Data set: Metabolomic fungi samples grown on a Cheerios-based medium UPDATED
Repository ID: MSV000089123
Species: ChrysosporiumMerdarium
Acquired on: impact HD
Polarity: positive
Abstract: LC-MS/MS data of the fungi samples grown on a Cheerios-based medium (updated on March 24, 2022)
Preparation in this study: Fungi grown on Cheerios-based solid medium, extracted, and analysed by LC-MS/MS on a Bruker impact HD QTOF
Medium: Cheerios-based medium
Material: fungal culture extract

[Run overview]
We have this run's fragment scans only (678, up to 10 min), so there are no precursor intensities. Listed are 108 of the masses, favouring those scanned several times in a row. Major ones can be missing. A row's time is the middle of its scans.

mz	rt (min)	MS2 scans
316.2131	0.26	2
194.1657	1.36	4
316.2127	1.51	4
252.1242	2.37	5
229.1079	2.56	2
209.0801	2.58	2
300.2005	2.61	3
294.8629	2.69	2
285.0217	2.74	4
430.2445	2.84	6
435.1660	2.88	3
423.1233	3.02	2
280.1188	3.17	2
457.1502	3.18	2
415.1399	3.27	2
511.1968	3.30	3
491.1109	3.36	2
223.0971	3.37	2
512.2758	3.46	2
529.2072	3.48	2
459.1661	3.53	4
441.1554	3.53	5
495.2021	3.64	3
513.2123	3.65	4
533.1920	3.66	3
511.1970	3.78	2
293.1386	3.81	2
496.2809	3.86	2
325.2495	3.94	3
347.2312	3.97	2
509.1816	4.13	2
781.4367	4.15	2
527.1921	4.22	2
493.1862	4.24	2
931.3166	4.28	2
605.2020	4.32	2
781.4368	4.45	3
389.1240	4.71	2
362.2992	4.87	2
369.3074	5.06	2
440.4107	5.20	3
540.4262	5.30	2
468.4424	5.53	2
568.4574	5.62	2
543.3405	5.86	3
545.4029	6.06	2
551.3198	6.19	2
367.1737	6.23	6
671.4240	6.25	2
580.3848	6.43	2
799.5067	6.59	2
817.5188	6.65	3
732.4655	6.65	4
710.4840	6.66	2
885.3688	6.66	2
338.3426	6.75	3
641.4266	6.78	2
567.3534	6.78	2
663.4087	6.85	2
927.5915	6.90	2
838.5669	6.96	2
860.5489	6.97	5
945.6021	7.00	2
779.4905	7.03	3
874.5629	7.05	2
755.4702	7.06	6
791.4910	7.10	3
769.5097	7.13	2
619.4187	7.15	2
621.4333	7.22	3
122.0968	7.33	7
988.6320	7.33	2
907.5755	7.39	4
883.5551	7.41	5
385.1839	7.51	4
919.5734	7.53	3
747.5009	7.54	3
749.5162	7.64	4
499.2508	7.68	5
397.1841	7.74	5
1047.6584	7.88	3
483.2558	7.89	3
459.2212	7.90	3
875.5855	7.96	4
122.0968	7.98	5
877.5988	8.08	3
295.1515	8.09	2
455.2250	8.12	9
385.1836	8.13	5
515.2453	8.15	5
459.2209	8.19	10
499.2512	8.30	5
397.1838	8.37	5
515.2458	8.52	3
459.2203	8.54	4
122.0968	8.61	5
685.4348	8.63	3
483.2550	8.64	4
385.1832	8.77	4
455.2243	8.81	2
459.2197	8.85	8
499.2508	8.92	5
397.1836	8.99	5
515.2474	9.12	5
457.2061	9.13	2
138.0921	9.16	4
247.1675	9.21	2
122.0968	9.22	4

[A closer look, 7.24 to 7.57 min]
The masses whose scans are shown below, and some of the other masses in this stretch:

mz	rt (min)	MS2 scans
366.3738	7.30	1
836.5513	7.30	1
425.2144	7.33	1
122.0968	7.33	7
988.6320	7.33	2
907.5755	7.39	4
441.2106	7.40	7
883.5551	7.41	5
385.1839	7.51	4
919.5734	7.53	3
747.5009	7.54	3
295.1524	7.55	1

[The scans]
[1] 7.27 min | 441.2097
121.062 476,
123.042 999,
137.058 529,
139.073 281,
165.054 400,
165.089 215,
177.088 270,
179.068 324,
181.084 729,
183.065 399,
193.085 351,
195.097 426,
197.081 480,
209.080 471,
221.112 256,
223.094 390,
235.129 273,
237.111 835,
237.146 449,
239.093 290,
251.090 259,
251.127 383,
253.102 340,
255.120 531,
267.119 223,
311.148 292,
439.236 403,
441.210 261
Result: Ion C20H34NaO9+, likely [M+Na]+ of C20H34O9; structure open. This scan alone may not settle the call. Estimated probability 0.80.
Peaks:
121.062: C6H10NaO+
139.073: C6H12NaO2+
165.054: C7H10NaO3+
165.089: C8H14NaO2+
179.068: C8H12NaO3+
181.084: C8H14NaO3+
183.065: C9H11O4+
193.085: C9H14NaO3+
197.081: C10H13O4+
223.094: C10H16NaO4+
237.146: C12H22NaO3+
239.093: C12H15O5+
251.090: C11H16NaO5+ (C9H18O4 lost)
251.127: C12H20NaO4+ (C8H14O5 lost)
255.120: C11H20NaO5+ (C9H14O4 lost)
441.210: C20H34NaO9+ precursor

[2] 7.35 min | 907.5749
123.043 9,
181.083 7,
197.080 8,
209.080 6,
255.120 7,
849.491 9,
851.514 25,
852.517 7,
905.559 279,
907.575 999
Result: Ion formula probably C48H84NaO14+. This scan alone may not settle the call.

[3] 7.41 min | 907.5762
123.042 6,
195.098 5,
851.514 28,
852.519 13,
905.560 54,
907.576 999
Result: Ion formula probably C48H84NaO14+. This scan alone may not settle the call.

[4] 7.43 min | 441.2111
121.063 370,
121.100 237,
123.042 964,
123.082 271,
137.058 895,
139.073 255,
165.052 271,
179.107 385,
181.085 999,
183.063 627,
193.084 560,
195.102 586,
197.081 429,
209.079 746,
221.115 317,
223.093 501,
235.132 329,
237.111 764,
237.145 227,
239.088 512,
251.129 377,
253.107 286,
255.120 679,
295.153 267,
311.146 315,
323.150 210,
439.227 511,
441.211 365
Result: Ion C20H34NaO9+, likely [M+Na]+ of C20H34O9; structure open. This scan alone may not settle the call. Estimated probability 0.74.
Peaks:
121.063: C6H10NaO+
139.073: C6H12NaO2+
165.052: C7H10NaO3+
179.107: C11H15O2+
181.085: C8H14NaO3+
183.063: C7H12NaO4+
193.084: C9H14NaO3+
195.102: C11H15O3+
197.081: C10H13O4+
221.115: C11H18NaO3+
223.093: C10H16NaO4+
235.132: C12H20NaO3+
237.145: C12H22NaO3+
239.088: C10H16NaO5+
251.129: C14H19O4+
255.120: C11H20NaO5+ (C9H14O4 lost)
295.153: C14H24NaO5+ (C6H10O4 lost)
311.146: C14H24NaO6+ (C6H10O3 lost)
441.211: C20H34NaO9+ precursor

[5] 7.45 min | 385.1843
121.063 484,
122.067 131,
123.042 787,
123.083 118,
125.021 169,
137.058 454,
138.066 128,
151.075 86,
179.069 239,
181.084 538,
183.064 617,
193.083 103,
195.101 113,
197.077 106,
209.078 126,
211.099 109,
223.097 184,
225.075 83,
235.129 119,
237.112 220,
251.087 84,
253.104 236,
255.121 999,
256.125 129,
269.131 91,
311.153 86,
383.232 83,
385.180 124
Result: Ion formula probably C17H30NaO8+. Estimated probability 0.60.
Peaks:
121.063: C6H10NaO+
125.021: C4H6NaO3+
151.075: C9H11O2+
179.069: C8H12NaO3+
181.084: C8H14NaO3+
183.064: C7H12NaO4+
193.083: C9H14NaO3+ (C8H16O5 lost)
195.101: C11H15O3+
225.075: C9H14NaO5+ (C8H16O3 lost)
237.112: C11H18NaO4+ (C6H12O4 lost)
253.104: C11H18NaO5+ (C6H12O3 lost)
255.121: C11H20NaO5+ (C6H10O3 lost)
385.180: C17H30NaO8+ precursor

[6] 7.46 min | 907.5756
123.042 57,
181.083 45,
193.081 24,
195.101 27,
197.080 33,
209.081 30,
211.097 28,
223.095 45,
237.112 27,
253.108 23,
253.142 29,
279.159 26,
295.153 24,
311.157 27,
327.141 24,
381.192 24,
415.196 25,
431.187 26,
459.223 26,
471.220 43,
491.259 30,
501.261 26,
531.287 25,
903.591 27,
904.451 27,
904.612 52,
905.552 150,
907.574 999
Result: Ion formula probably C48H84NaO14+. This scan alone may not settle the call. Estimated probability 0.72.
Peaks:
181.083: C8H14NaO3+
195.101: C9H16NaO3+
197.080: C8H14NaO4+
211.097: C11H15O4+
223.095: C10H16NaO4+
237.112: C13H17O4+
253.108: C13H17O5+
253.142: C12H22NaO4+
907.574: C48H84NaO14+ precursor

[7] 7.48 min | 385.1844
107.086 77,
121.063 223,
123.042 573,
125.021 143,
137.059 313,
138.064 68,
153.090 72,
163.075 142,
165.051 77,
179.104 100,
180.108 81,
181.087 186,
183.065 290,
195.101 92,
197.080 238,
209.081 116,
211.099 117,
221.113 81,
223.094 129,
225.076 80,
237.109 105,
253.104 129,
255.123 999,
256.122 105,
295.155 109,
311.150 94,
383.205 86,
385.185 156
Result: Ion formula probably C17H30NaO8+. Estimated probability 0.60.
Peaks:
107.086: C8H11+
121.063: C6H10NaO+
125.021: C4H6NaO3+
153.090: C7H14NaO2+
163.075: C10H11O2+
179.104: C9H16NaO2+
181.087: C10H13O3+
183.065: C9H11O4+
197.080: C8H14NaO4+ (C9H16O4 lost)
223.094: C10H16NaO4+ (C7H14O4 lost)
237.109: C11H18NaO4+ (C6H12O4 lost)
253.104: C11H18NaO5+ (C6H12O3 lost)
255.123: C13H19O5+
295.155: C16H23O5+
311.150: C16H23O6+
385.185: C17H30NaO8+ precursor

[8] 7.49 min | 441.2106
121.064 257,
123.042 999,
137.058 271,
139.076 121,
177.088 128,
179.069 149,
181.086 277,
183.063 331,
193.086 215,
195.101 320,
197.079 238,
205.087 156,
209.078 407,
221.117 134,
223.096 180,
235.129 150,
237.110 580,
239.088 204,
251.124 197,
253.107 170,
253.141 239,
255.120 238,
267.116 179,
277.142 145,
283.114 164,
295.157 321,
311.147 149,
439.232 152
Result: Ion C20H34NaO9+, likely [M+Na]+ of C20H34O9; structure open. This scan alone may not settle the call. Estimated probability 0.81.
Peaks:
121.064: C8H9O+
139.076: C8H11O2+
179.069: C8H12NaO3+
181.086: C10H13O3+
183.063: C7H12NaO4+
193.086: C11H13O3+
195.101: C9H16NaO3+
197.079: C8H14NaO4+
205.087: C12H13O3+
237.110: C11H18NaO4+
239.088: C10H16NaO5+
253.107: C13H17O5+
253.141: C12H22NaO4+ (C8H12O5 lost)
255.120: C11H20NaO5+ (C9H14O4 lost)
277.142: C14H22NaO4+ (C6H12O5 lost)
283.114: C12H20NaO6+ (C8H14O3 lost)
311.147: C14H24NaO6+ (C6H10O3 lost)

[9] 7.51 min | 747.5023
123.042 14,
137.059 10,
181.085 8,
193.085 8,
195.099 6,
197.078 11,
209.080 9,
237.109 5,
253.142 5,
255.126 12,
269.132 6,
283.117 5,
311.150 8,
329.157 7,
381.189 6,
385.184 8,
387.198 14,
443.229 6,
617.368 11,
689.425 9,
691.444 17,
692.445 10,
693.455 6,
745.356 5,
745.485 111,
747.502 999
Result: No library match. Candidate ion formulas, none certain: C41H72NaO10+, score 0.11.

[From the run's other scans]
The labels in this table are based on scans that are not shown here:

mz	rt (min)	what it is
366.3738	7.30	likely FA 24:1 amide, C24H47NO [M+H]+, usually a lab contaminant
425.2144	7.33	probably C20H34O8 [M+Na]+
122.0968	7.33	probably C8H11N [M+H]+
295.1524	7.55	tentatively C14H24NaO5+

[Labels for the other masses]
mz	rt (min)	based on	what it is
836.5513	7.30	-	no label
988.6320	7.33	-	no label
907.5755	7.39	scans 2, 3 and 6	tentatively C48H84NaO14+
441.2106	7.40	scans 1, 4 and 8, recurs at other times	probably C20H34O9 [M+Na]+ (perhaps background, or a peak's tail)
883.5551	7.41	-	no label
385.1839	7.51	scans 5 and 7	tentatively C17H30NaO8+
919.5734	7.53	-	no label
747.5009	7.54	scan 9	no label